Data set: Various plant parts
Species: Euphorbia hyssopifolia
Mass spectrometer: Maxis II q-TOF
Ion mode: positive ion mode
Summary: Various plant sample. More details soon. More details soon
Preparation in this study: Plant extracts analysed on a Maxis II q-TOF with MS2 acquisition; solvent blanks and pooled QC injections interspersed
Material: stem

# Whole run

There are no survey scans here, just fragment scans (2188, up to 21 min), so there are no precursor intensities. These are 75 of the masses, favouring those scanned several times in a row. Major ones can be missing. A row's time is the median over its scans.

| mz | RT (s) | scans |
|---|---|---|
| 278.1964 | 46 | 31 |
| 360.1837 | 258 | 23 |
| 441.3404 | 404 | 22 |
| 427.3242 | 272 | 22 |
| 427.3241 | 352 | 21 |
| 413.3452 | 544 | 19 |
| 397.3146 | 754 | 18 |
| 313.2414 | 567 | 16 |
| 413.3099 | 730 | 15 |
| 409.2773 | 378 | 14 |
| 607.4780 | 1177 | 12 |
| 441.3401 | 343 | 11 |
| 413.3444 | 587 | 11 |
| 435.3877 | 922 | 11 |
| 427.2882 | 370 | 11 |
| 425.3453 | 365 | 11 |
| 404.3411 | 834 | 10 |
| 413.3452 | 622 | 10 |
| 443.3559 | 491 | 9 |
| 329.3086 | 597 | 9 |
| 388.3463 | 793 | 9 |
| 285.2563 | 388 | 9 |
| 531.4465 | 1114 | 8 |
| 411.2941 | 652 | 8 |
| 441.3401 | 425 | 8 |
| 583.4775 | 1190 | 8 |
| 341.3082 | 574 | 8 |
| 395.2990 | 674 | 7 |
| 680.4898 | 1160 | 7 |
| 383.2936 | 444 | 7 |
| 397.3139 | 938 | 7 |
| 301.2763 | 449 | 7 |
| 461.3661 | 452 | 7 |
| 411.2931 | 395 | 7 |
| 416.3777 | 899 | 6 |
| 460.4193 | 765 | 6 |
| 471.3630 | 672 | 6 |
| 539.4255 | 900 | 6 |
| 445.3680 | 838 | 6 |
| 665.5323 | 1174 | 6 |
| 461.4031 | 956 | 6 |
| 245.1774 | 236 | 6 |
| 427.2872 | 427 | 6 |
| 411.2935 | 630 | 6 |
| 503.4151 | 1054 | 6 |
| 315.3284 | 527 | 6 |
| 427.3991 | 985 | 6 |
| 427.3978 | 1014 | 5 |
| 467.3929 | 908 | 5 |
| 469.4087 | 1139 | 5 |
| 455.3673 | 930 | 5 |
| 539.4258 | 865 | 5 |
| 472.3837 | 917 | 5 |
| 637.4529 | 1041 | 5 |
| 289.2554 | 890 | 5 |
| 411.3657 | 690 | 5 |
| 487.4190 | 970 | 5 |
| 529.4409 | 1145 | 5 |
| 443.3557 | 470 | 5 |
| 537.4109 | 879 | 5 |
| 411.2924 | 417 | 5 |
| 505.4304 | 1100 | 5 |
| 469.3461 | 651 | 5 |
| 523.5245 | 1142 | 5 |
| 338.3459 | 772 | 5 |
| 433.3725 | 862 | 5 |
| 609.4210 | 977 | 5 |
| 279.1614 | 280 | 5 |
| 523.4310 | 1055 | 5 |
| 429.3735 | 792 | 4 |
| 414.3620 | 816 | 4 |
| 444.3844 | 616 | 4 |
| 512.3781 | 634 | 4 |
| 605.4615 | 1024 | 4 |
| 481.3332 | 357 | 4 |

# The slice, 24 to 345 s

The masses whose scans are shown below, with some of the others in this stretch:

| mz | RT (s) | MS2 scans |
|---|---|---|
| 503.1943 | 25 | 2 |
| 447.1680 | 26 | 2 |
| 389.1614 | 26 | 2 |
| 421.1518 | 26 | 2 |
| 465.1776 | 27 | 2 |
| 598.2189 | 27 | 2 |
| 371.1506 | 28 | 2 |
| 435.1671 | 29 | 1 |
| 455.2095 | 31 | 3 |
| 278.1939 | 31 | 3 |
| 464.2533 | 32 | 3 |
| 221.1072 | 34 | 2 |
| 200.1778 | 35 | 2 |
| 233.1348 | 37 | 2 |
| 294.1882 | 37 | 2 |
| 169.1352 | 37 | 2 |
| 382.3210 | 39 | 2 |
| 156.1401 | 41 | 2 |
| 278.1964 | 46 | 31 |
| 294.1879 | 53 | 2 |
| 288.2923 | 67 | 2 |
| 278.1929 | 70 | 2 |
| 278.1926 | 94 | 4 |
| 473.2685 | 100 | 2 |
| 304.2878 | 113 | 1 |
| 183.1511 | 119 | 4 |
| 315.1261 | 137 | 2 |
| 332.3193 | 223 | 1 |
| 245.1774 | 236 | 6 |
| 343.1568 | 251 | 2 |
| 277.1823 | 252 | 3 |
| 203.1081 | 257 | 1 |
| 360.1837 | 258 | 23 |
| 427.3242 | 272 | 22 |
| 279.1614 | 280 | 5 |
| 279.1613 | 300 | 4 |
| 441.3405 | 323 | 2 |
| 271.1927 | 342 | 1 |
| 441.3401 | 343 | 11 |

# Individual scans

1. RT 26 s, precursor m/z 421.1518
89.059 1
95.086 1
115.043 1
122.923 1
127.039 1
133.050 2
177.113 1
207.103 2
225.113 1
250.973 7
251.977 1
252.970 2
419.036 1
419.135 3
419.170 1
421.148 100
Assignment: Low-mass fragments fit 95.086 C7H11+, 89.059 C4H9O2+. Candidate ion formulas, none certain: C20H26N2O6P+ 0.09. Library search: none.

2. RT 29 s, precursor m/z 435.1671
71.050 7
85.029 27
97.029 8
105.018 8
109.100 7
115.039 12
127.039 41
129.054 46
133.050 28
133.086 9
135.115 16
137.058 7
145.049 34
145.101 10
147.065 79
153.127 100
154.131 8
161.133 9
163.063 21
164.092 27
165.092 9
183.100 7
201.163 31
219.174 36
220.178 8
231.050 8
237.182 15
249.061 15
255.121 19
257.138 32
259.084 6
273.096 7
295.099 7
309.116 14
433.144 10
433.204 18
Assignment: Candidate ion formulas, none certain: C23H23N4O5+ 0.19. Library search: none.

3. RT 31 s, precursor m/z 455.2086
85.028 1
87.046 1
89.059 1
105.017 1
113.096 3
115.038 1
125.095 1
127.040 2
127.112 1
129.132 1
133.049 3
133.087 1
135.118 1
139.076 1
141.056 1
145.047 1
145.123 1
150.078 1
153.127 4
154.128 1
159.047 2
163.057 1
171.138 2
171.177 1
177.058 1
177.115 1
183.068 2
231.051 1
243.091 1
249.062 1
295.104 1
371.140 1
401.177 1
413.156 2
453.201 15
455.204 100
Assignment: Low-mass fragments fit 135.118 C10H15+, 105.017 C3H5O4+, 89.059 C4H9O2+. No confident formula. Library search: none.

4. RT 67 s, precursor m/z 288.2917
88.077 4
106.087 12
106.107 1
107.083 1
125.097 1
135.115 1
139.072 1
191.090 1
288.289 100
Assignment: Ion formula probably C17H38NO2+. Estimated probability 0.75.
Peak formulas, by exact mass: 288.289 = C17H38NO2+ (precursor); 135.115 = C10H15+; 125.097 = C8H13O+; 106.087 = C4H12NO2+; 88.077 = C4H10NO+

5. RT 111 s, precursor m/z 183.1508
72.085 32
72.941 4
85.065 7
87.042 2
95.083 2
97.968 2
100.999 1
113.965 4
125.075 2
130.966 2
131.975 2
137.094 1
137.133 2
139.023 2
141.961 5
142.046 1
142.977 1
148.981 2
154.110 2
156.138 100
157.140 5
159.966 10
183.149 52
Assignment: C10H19N2O+; most likely C10H18N2O as [M+H]+. No structure assigned. A better scan would help confirm this. Estimated probability 0.91.
Peak formulas, by exact mass: 183.149 = C10H19N2O+ (precursor); 156.138 = C9H18NO+ (HCN lost); 85.065 = C5H9O+ (C5H10N2 lost)
Possible structures (probability): N-(1-cyano-2-methylpropyl)-3-methylbutanamide, CC(C)CC(=O)NC(C#N)C(C)C as [M+H]+: 0.07; Valrocemide, CCCC(CCC)C(=O)NCC(N)=O as [M+H-H2O]+: 0.04; N-(1-cyano-2-methylpropyl)-2,2-dimethylpropanamide, CC(C)C(C#N)NC(=O)C(C)(C)C as [M+H]+: 0.03; other: 0.86

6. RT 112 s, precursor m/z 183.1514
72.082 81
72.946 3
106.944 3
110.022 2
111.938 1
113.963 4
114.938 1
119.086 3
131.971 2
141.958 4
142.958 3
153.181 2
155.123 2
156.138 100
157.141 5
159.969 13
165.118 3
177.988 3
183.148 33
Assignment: C10H19N2O+; most likely C10H18N2O as [M+H]+. No structure assigned. A better scan would help confirm this. Estimated probability 0.81.
Peak formulas, by exact mass: 183.148 = C10H19N2O+ (precursor); 156.138 = C9H18NO+ (HCN lost); 72.082 = C4H10N+

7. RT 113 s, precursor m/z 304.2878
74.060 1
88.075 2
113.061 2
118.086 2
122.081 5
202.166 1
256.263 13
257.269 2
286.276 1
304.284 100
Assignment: Ion formula probably C17H38NO3+. Estimated probability 0.75.
Peak formulas, by exact mass: 304.284 = C17H38NO3+ (precursor); 286.276 = C17H36NO2+ (H2O lost); 256.263 = C16H34NO+ (CH4O2 lost); 122.081 = C4H12NO3+; 118.086 = C5H12NO2+; 113.061 = C6H9O2+; 88.075 = C4H10NO+; 74.060 = C3H8NO+

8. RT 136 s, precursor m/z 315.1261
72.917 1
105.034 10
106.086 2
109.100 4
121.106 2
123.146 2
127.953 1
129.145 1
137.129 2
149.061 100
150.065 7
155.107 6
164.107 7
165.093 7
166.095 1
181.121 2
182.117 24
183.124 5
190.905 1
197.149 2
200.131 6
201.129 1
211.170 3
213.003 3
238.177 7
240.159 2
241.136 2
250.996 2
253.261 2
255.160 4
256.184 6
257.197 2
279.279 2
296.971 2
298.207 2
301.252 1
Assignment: [M+H]+ of C18H18O5, probably Diethylene glycol dibenzoate, O=C(OCCOCCOC(=O)c1ccccc1)c1ccccc1. Estimated probability 0.80.
Peak formulas, by exact mass: 165.093 = C10H13O2+; 149.061 = C9H9O2+ (piece *CCOC(=O)c1ccccc1); 109.100 = C8H13+; 105.034 = C7H5O+ benzoyl
Possible structures for C18H18O5 [M+H]+ (probability): Diethylene glycol dibenzoate, O=C(OCCOCCOC(=O)c1ccccc1)c1ccccc1: 0.80; other: 0.20

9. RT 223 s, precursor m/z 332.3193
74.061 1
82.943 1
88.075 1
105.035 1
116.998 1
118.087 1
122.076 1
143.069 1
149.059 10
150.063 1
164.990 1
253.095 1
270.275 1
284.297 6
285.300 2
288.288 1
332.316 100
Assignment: Ion formula probably C19H42NO3+. A better scan would help confirm this.

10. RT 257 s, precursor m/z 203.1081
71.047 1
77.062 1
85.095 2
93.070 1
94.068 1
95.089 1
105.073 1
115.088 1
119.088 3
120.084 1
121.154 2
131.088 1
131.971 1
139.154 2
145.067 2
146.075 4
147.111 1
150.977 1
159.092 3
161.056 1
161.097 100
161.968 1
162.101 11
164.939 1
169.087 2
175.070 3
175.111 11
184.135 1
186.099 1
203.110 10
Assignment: Ion formula probably C13H15O2+. Another ion of the same compound would help confirm this. Estimated probability 0.72.
Peak formulas, by exact mass: 175.111 = C12H15O+ (CO lost); 161.097 = C11H13O+ (C2H2O lost)

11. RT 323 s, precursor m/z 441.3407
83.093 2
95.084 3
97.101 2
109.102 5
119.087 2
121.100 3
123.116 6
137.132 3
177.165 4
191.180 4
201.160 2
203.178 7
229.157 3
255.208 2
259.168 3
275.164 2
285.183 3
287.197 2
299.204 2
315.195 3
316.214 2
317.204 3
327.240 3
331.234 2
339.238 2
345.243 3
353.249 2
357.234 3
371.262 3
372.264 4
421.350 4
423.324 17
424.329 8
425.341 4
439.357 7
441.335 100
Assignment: Ion formula probably C29H45O3+. A better scan would help confirm this. Estimated probability 0.79.
Peak formulas, by exact mass: 441.335 = C29H45O3+ (precursor); 423.324 = C29H43O2+ (H2O lost); 371.262 = C24H35O3+ (C5H10 lost); 353.249 = C24H33O2+ (C5H12O lost); 345.243 = C22H33O3+ (C7H12 lost); 315.195 = C20H27O3+; 299.204 = C20H27O2+; 285.183 = C19H25O2+; 275.164 = C17H23O3+; 259.168 = C17H23O2+; 229.157 = C16H21O+; 203.178 = C15H23+; 191.180 = C14H23+; 177.165 = C13H21+; 137.132 = C10H17+; 119.087 = C9H11+; 109.102 = C8H13+; 97.101 = C7H13+; 95.084 = C7H11+

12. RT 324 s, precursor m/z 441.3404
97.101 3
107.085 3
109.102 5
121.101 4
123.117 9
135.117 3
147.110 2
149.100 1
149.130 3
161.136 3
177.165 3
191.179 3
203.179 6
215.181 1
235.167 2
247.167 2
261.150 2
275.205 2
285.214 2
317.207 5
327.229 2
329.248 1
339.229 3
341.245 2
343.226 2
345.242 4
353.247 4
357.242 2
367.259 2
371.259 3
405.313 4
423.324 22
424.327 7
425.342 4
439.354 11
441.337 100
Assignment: Ion formula probably C29H45O3+. A better scan would help confirm this. Estimated probability 0.80.
Peak formulas, by exact mass: 441.337 = C29H45O3+ (precursor); 423.324 = C29H43O2+ (H2O lost); 405.313 = C29H41O+ (2 H2O lost); 371.259 = C24H35O3+ (C5H10 lost); 367.259 = C25H35O2+ (C4H10O lost); 357.242 = C23H33O3+ (C6H12 lost); 353.247 = C24H33O2+ (C5H12O lost); 345.242 = C22H33O3+ (C7H12 lost); 343.226 = C22H31O3+ (C7H14 lost); 341.245 = C23H33O2+; 339.229 = C23H31O2+; 329.248 = C22H33O2+; 327.229 = C22H31O2+; 261.150 = C16H21O3+; 247.167 = C16H23O2+; 235.167 = C15H23O2+; 215.181 = C16H23+; 203.179 = C15H23+; 191.179 = C14H23+; 177.165 = C13H21+; 135.117 = C10H15+; 109.102 = C8H13+; 107.085 = C8H11+; 97.101 = C7H13+

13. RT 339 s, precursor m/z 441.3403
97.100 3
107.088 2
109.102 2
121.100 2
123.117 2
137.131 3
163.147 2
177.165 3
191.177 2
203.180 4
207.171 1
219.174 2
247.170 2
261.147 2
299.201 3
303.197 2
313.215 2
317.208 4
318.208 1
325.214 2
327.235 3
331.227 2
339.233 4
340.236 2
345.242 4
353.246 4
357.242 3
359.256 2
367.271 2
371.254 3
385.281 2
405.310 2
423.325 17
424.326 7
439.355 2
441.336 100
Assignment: Ion formula probably C29H45O3+. A better scan would help confirm this. Estimated probability 0.85.
Peak formulas, by exact mass: 441.336 = C29H45O3+ (precursor); 423.325 = C29H43O2+ (H2O lost); 371.254 = C24H35O3+ (C5H10 lost); 359.256 = C23H35O3+ (C6H10 lost); 357.242 = C23H33O3+ (C6H12 lost); 353.246 = C24H33O2+ (C5H12O lost); 345.242 = C22H33O3+ (C7H12 lost); 339.233 = C23H31O2+; 331.227 = C21H31O3+; 327.235 = C22H31O2+; 325.214 = C22H29O2+; 317.208 = C20H29O3+; 313.215 = C21H29O2+; 303.197 = C19H27O3+; 299.201 = C20H27O2+; 261.147 = C16H21O3+; 247.170 = C16H23O2+; 219.174 = C15H23O+; 203.180 = C15H23+; 177.165 = C13H21+; 163.147 = C12H19+; 137.131 = C10H17+; 109.102 = C8H13+; 97.100 = C7H13+

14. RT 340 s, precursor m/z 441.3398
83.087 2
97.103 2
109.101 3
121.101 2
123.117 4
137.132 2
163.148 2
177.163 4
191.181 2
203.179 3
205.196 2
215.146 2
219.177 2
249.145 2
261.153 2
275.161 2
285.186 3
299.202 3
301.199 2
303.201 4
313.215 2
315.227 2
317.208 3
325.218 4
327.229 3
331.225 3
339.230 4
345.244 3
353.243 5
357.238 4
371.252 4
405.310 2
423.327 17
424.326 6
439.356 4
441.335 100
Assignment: Ion formula probably C29H45O3+. A better scan would help confirm this. Estimated probability 0.90.
Peak formulas, by exact mass: 441.335 = C29H45O3+ (precursor); 423.327 = C29H43O2+ (H2O lost); 345.244 = C22H33O3+ (C7H12 lost); 339.230 = C23H31O2+; 331.225 = C21H31O3+; 327.229 = C22H31O2+; 325.218 = C22H29O2+; 317.208 = C20H29O3+; 313.215 = C21H29O2+; 299.202 = C20H27O2+; 285.186 = C19H25O2+; 205.196 = C15H25+; 203.179 = C15H23+; 191.181 = C14H23+; 177.163 = C13H21+; 163.148 = C12H19+; 137.132 = C10H17+; 109.101 = C8H13+; 97.103 = C7H13+; 83.087 = C6H11+

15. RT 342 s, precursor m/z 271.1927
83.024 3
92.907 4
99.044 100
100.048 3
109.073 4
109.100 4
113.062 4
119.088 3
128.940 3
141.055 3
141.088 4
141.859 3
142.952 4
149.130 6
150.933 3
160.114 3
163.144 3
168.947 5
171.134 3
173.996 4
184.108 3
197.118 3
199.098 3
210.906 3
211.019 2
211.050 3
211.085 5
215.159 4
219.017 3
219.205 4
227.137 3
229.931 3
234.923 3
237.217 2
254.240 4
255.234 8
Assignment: Ion formula probably C15H27O4+. A better scan would help confirm this. Estimated probability 0.84.
Peak formulas, by exact mass: 99.044 = C5H7O2+

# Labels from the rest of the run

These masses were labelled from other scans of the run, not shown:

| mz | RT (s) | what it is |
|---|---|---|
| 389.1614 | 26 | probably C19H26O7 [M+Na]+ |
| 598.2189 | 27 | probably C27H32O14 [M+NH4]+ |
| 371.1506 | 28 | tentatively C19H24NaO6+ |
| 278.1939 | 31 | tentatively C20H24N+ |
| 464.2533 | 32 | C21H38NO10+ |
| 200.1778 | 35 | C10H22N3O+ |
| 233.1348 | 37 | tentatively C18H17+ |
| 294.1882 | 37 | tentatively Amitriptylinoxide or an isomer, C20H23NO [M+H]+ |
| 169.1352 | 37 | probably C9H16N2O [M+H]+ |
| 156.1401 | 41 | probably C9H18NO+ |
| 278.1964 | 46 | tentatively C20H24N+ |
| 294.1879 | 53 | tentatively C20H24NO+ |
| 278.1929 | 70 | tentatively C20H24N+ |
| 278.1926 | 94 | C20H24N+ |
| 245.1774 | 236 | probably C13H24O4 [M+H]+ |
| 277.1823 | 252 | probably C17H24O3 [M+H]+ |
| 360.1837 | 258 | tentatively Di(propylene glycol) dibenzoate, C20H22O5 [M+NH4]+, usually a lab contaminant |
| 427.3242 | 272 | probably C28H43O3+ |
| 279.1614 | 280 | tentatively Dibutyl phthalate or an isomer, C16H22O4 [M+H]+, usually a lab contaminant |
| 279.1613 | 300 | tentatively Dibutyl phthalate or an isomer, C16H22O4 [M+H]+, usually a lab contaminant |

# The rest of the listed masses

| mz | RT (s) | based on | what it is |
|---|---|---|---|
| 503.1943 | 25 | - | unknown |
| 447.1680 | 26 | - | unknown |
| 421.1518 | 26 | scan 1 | unknown |
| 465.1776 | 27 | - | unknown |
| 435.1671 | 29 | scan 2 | unknown |
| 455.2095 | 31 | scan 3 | unknown |
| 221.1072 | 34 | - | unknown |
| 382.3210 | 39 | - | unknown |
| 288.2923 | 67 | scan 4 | tentatively C17H38NO2+ |
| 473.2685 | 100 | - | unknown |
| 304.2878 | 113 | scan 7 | tentatively C17H38NO3+ |
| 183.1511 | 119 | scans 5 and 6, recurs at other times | probably C10H18N2O [M+H]+ (perhaps background, or a peak's tail) |
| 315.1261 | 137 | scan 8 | likely Diethylene glycol dibenzoate, C18H18O5 [M+H]+, usually a lab contaminant |
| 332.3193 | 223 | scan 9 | tentatively C19H42NO3+ |
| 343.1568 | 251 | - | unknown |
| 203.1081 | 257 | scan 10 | tentatively C13H15O2+ |
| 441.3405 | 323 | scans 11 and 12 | tentatively C29H45O3+ |
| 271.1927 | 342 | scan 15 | tentatively C15H27O4+ |
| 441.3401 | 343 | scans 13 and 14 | tentatively C29H45O3+ |